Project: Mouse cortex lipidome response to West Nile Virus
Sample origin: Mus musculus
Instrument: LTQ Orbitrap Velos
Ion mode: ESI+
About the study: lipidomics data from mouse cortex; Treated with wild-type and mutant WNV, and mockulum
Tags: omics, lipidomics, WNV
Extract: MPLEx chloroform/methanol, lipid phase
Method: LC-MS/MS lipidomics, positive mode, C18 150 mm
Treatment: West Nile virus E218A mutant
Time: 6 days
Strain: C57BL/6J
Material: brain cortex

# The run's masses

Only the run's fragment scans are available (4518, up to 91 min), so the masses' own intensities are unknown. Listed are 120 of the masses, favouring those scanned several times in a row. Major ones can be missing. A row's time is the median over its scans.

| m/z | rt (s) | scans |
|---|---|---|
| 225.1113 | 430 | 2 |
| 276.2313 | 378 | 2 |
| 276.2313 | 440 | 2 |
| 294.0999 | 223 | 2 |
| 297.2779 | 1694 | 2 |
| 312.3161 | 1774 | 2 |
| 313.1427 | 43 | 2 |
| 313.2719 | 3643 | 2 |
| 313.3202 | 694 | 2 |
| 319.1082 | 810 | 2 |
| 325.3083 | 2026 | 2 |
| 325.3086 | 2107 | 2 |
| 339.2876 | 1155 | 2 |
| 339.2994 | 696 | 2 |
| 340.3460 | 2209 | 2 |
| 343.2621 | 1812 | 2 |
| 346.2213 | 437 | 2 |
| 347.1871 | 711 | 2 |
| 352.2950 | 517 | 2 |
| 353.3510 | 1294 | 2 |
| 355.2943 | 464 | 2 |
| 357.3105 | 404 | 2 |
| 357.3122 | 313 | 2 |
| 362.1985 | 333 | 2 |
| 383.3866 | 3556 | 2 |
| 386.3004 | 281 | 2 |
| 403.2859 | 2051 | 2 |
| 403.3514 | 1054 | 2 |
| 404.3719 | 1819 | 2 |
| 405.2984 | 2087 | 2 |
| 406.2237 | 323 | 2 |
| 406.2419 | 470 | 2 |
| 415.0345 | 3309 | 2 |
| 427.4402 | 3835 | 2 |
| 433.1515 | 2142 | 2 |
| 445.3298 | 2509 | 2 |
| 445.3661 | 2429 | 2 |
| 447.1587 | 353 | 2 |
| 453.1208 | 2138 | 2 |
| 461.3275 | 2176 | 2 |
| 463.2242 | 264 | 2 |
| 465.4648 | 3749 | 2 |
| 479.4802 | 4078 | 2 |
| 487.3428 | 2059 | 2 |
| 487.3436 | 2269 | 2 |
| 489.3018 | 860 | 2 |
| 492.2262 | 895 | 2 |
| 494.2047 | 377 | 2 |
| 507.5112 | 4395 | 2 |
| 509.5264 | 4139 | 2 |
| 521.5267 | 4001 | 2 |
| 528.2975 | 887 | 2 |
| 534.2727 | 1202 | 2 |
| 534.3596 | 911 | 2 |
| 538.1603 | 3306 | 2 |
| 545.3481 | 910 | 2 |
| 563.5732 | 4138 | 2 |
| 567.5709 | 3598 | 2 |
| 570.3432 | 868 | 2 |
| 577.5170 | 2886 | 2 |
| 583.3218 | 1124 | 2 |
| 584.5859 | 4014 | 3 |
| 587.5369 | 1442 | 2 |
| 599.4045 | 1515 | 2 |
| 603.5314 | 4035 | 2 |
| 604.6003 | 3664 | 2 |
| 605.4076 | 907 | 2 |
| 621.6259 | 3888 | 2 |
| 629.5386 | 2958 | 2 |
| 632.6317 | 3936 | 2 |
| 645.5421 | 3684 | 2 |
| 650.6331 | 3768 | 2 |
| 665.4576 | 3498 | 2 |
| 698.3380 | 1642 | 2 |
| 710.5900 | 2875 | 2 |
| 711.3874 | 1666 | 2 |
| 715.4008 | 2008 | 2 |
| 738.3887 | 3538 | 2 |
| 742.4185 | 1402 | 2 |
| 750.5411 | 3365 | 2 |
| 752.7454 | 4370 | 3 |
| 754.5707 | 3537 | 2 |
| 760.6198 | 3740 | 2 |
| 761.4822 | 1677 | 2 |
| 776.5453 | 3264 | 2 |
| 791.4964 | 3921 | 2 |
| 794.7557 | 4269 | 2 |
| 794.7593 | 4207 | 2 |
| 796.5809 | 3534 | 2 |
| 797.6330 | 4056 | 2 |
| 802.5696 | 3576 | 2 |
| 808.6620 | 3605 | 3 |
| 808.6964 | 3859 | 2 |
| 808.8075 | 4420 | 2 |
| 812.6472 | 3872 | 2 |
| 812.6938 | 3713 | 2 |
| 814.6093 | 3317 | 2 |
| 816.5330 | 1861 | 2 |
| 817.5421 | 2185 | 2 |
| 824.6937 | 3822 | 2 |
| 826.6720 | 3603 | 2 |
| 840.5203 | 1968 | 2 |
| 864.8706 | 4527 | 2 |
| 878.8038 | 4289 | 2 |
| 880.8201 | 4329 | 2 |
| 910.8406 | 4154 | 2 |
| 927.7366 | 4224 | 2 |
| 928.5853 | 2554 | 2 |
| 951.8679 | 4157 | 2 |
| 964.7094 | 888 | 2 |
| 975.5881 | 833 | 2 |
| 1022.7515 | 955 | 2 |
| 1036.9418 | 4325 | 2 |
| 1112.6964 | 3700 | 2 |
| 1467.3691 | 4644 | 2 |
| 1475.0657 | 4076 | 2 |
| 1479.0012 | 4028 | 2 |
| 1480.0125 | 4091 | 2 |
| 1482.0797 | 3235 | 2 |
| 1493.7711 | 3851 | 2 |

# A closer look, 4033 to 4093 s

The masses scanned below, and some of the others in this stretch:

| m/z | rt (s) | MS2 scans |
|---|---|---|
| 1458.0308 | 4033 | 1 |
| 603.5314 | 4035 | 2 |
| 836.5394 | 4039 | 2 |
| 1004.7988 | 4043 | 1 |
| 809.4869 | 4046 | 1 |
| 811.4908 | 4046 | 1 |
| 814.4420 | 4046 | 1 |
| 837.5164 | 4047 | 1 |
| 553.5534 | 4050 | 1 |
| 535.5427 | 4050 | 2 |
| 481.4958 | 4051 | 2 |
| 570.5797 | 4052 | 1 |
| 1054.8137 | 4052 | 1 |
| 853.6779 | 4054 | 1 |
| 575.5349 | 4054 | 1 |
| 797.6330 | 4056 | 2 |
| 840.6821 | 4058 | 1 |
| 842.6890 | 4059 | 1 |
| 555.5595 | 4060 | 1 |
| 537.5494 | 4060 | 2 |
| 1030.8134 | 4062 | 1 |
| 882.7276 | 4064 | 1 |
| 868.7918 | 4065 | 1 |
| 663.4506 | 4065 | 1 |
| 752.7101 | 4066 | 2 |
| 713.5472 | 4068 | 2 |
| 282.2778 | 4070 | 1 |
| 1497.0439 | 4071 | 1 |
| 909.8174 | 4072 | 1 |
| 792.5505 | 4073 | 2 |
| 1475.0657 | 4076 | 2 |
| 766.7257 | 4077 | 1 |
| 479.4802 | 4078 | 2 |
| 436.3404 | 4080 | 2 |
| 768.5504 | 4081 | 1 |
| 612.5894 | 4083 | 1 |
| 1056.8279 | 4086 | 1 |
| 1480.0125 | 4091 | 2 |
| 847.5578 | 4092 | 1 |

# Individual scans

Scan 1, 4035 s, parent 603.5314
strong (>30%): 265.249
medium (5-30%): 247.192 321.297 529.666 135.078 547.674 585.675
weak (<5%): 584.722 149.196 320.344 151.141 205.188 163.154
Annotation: Tentative composition C39H71O4+.

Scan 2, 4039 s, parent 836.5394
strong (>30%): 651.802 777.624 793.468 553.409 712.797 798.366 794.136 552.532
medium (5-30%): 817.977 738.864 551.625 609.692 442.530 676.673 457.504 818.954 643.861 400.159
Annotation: The ion is C46H79NO10P+. This scan alone may not settle the call.

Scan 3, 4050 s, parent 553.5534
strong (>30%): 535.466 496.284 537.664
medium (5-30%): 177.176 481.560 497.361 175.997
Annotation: Tentative composition C36H73O3+. This scan alone may not settle the call.

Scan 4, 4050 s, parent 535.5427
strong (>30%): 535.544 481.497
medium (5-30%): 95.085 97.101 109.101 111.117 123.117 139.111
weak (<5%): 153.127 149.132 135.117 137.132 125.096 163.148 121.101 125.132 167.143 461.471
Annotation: Likely inorganic or metal-containing ion. This scan alone may not settle the call. Estimated probability 0.78.

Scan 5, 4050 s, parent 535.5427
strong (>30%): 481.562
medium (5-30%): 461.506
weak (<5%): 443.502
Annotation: Likely inorganic or metal-containing ion. This scan alone may not settle the call. Estimated probability 0.78.

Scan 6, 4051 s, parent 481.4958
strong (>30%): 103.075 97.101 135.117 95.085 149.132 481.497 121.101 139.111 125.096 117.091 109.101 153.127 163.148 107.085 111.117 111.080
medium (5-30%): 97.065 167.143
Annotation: [M+H]+ of C32H64O2; a weak lead is Methyl hentriacontanoate, CCCCCCCCCCCCCCCCCCCCCCCCCCCCCCC(=O)OC or something close to it. Estimated probability 0.51.
Fragment ions:
m/z 95.085 C7H11+
m/z 97.065 C6H9O+
m/z 97.101 C7H13+
m/z 103.075 C5H11O2+
m/z 107.085 C8H11+
m/z 109.101 C8H13+
m/z 111.080 C7H11O+
m/z 111.117 C8H15+
m/z 117.091 C6H13O2+
m/z 121.101 C9H13+
m/z 125.096 C8H13O+
m/z 135.117 C10H15+
m/z 139.111 C9H15O+
m/z 149.132 C11H17+
m/z 153.127 C10H17O+
m/z 163.148 C12H19+
m/z 167.143 C11H19O+
m/z 481.497 precursor
Structure candidates for C32H64O2 [M+H]+, most likely first:
0.21 Methyl hentriacontanoate, CCCCCCCCCCCCCCCCCCCCCCCCCCCCCCC(=O)OC
0.05 ethyl triacontanoate, CCCCCCCCCCCCCCCCCCCCCCCCCCCCCC(=O)OCC
0.04 hexyl hexacosanoate, CCCCCCCCCCCCCCCCCCCCCCCCCC(=O)OCCCCCC
0.70 none of these

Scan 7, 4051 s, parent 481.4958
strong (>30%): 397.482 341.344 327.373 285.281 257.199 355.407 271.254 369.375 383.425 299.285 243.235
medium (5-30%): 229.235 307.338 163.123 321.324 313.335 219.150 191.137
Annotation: Tentative composition C32H65O2+. This scan alone may not settle the call. Much of the strong signal is not assigned to this ion.

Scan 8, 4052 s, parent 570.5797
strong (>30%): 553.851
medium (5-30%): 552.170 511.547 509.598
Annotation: Tentative composition C36H76NO3+. This scan alone may not settle the call.

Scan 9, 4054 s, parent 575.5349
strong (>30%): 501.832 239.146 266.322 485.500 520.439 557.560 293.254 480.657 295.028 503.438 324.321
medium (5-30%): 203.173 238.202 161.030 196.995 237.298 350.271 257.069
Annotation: Tentative composition C36H72NaO3+. Another ion of the same compound would help confirm this.

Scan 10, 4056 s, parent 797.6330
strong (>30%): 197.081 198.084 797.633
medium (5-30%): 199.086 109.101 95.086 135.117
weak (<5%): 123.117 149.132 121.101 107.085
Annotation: Small ions: 135.117 C10H15+, 109.101 C8H13+, 95.086 C7H11+. No formula scored well. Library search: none.

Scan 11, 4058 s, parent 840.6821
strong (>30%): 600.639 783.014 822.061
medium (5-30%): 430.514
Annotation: Tentative composition C49H95NO7P+. This scan alone may not settle the call.

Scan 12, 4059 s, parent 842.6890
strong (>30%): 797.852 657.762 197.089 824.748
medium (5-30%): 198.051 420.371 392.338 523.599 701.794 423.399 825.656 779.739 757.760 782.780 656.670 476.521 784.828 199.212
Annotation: Tentative composition C49H95NO7P+. The selected precursor is its M+2 isotope peak.

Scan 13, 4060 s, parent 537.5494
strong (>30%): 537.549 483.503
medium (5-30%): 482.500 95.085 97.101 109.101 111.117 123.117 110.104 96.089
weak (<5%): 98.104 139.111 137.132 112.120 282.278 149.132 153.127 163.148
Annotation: Small ions: 163.148 C12H19+, 149.132 C11H17+, 137.132 C10H17+, 123.117 C9H15+, 111.117 C8H15+, 109.101 C8H13+, 97.101 C7H13+, 95.085 C7H11+. No formula scored well. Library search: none.

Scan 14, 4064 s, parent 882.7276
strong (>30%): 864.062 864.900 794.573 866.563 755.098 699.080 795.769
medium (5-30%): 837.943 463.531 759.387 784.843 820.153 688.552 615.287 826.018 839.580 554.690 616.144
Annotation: Tentative composition C59H96NO4+. This scan alone may not settle the call.

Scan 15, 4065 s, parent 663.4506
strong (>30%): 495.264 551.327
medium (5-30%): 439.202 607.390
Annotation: [M+H]+ of C42H63O4P, probably Tris(2,4-di-tert-butylphenyl)phosphate, CC(C)(C)c1ccc(OP(=O)(Oc2ccc(C(C)(C)C)cc2C(C)(C)C)Oc2ccc(C(C)(C)C)cc2C(C)(C)C)c(C(C)(C)C)c1. Estimated probability 0.80.
Fragment ions:
m/z 439.202 C26H32O4P+
m/z 495.264 C30H40O4P+
m/z 551.327 C34H48O4P+
m/z 607.390 C38H56O4P+
Structure candidates for C42H63O4P [M+H]+, most likely first:
0.80 Tris(2,4-di-tert-butylphenyl)phosphate, CC(C)(C)c1ccc(OP(=O)(Oc2ccc(C(C)(C)C)cc2C(C)(C)C)Oc2ccc(C(C)(C)C)cc2C(C)(C)C)c(C(C)(C)C)c1
0.04 tris(3,5-ditert-butylphenyl) phosphate, CC(C)(C)c1cc(OP(=O)(Oc2cc(C(C)(C)C)cc(C(C)(C)C)c2)Oc2cc(C(C)(C)C)cc(C(C)(C)C)c2)cc(C(C)(C)C)c1
0.16 none of these

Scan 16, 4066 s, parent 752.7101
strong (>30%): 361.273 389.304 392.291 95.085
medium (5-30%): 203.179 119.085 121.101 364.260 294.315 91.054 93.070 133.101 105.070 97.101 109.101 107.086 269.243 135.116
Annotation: Tentative composition C47H94NO5+.
Fragment ions:
m/z 91.054 C7H7+
m/z 93.070 C7H9+
m/z 95.085 C7H11+
m/z 97.101 C7H13+
m/z 105.070 C8H9+
m/z 107.086 C8H11+
m/z 109.101 C8H13+
m/z 119.085 C9H11+
m/z 121.101 C9H13+
m/z 133.101 C10H13+
m/z 135.116 C10H15+
m/z 203.179 C15H23+
m/z 294.315 C20H40N+
m/z 361.273 C23H37O3+
m/z 389.304 C25H41O3+

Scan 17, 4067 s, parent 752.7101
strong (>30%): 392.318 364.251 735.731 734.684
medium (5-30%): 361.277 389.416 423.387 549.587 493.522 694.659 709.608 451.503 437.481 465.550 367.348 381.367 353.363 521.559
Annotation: Tentative composition C47H94NO5+.

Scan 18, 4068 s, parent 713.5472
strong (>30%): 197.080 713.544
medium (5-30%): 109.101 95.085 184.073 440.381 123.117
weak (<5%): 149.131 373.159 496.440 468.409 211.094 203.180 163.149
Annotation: Small ions: 123.117 C9H15+, 109.101 C8H13+, 95.085 C7H11+. No formula scored well. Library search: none.

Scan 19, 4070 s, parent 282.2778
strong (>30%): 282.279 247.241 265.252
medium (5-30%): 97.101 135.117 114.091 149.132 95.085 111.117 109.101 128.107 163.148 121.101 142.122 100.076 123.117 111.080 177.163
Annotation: A weak lead: FA 18:1 amide, C18H35NO, [M+H]+. Estimated probability 0.50.
Fragment ions:
m/z 95.085 C7H11+
m/z 97.101 C7H13+
m/z 100.076 C5H10NO+
m/z 109.101 C8H13+
m/z 111.080 C7H11O+
m/z 111.117 C8H15+
m/z 114.091 C6H12NO+
m/z 121.101 C9H13+
m/z 123.117 C9H15+
m/z 128.107 C7H14NO+
m/z 135.117 C10H15+
m/z 142.122 C8H16NO+
m/z 149.132 C11H17+
m/z 247.241 C18H31+
m/z 265.252 C18H33O+
m/z 282.279 precursor

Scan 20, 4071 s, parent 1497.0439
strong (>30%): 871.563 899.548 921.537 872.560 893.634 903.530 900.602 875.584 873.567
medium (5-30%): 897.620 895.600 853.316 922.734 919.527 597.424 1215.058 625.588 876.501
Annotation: Tentative composition C81H153NNaO17P2+. Another ion of the same compound would help confirm this. Much of the strong signal is not assigned to this ion.

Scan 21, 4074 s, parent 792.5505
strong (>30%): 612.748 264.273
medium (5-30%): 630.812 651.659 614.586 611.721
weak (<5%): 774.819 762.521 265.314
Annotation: Tentative composition C45H79NO8P+. Much of the strong signal is not assigned to this ion.

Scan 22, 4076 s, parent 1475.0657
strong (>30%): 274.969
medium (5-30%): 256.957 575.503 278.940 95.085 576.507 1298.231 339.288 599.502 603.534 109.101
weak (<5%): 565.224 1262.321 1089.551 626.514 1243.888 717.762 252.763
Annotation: Tentative composition C81H154NO17P2+. This scan alone may not settle the call. Estimated probability 0.75.
Fragment ions:
m/z 95.085 C7H11+
m/z 109.101 C8H13+
m/z 256.957 C4H4NO10P+•
m/z 339.288 C21H39O3+

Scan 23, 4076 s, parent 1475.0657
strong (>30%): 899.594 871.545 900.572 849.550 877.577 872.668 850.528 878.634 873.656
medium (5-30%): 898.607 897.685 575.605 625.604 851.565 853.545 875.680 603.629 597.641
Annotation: Tentative composition C81H154NO17P2+. This scan alone may not settle the call. Much of the strong signal is not assigned to this ion.

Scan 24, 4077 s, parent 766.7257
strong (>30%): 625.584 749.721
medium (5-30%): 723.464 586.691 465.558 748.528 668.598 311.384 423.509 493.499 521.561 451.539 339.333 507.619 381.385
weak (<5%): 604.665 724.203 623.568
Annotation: Tentative composition C48H96NO5+. Much of the strong signal is not assigned to this ion.

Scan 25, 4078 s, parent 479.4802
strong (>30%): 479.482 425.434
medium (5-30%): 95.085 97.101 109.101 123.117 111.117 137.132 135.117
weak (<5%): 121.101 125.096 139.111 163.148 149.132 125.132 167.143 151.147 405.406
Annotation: Tentative composition C32H63O2+. Estimated probability 0.58.
Fragment ions:
m/z 95.085 C7H11+
m/z 97.101 C7H13+
m/z 109.101 C8H13+
m/z 111.117 C8H15+
m/z 121.101 C9H13+
m/z 123.117 C9H15+
m/z 125.096 C8H13O+
m/z 125.132 C9H17+
m/z 135.117 C10H15+
m/z 137.132 C10H17+
m/z 139.111 C9H15O+
m/z 149.132 C11H17+
m/z 151.147 C11H19+
m/z 163.148 C12H19+
m/z 167.143 C11H19O+
m/z 425.434 C28H57O2+
m/z 479.482 precursor

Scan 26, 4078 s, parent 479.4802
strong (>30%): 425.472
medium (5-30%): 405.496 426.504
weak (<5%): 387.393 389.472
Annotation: Tentative composition C32H63O2+. Estimated probability 0.80.
Fragment ions:
m/z 425.472 C29H61O+

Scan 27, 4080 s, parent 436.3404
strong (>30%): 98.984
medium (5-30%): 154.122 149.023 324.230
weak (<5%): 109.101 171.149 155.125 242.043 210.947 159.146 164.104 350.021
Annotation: Tentative composition C26H46NO4+. This scan alone may not settle the call. Much of the strong signal is not assigned to this ion.

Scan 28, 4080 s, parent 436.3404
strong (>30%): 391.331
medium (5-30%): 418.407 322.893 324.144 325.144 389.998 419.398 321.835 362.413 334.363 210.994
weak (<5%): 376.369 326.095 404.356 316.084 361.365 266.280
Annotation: Tentative composition C26H46NO4+. Much of the strong signal is not assigned to this ion.

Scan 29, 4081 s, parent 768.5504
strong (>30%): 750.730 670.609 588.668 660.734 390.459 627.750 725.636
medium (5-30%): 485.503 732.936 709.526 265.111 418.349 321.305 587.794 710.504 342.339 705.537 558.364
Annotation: Tentative composition C43H79NO8P+.

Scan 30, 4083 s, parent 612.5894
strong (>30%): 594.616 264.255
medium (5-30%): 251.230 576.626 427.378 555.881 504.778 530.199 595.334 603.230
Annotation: C38H78NO4+; most likely C38H74O4 as [M+NH4]+. No structure assigned.

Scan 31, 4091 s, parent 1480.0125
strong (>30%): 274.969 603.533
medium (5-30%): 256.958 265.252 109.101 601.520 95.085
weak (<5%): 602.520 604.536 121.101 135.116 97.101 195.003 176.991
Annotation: C81H150NaO17P2+; most likely C81H150O17P2 as [M+Na]+. No structure assigned. Estimated probability 0.74.
Fragment ions:
m/z 95.085 C7H11+
m/z 109.101 C8H13+
m/z 121.101 C9H13+
m/z 135.116 C10H15+
m/z 256.958 C3H8NaO8P2+
m/z 265.252 C18H33O+
m/z 274.969 C3H10NaO9P2+

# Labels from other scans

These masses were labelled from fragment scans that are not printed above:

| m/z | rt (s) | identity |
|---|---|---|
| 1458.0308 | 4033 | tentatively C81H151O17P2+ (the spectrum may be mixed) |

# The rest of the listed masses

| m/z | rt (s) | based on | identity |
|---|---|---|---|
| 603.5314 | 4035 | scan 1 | tentatively C39H71O4+ |
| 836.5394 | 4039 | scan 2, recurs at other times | probably C46H79NO10P+ (perhaps background, or a peak's tail) |
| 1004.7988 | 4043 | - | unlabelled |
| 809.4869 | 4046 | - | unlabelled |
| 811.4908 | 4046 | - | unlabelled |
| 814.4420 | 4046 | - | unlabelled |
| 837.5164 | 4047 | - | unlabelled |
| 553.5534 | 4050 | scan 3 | tentatively C36H73O3+ |
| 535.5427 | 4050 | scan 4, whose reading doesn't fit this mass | unlabelled |
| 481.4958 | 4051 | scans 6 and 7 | tentatively Methyl hentriacontanoate or an isomer, C32H64O2 [M+H]+ |
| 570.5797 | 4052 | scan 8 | tentatively C36H76NO3+ |
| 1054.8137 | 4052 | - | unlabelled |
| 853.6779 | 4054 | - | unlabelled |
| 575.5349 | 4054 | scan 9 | tentatively C36H72NaO3+ |
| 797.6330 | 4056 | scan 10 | unlabelled |
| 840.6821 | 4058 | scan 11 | tentatively C49H95NO7P+ |
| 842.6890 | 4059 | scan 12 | perhaps an isotope peak of C49H95NO7P+ |
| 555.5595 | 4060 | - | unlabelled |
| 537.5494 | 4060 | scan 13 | unlabelled |
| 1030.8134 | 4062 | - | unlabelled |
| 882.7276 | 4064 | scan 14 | tentatively C59H96NO4+ |
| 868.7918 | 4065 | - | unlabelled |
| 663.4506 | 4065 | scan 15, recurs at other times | likely Tris(2,4-di-tert-butylphenyl)phosphate, C42H63O4P [M+H]+, usually a lab contaminant (perhaps background, or a peak's tail) |
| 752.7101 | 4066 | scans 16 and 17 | tentatively C47H94NO5+ |
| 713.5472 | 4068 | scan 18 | unlabelled |
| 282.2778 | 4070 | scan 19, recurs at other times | tentatively FA 18:1 amide, C18H35NO [M+H]+, usually a lab contaminant (perhaps background, or a peak's tail) |
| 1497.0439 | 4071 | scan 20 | tentatively C81H153NNaO17P2+ (the spectrum may be mixed) |
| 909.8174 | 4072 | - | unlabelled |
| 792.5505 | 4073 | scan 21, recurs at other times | tentatively C45H79NO8P+ (the spectrum may be mixed) (perhaps background, or a peak's tail) |
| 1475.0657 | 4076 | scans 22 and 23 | tentatively C81H154NO17P2+ |
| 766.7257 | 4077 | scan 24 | tentatively C48H96NO5+ (the spectrum may be mixed) |
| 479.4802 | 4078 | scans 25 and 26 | tentatively C32H63O2+ |
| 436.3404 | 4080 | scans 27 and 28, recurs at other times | tentatively C26H46NO4+ (the spectrum may be mixed) (perhaps background, or a peak's tail) |
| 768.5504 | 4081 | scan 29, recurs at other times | tentatively C43H79NO8P+ (perhaps background, or a peak's tail) |
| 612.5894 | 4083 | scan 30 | probably C38H74O4 [M+NH4]+ |
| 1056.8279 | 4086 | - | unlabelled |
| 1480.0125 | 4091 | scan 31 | probably C81H150O17P2 [M+Na]+ |
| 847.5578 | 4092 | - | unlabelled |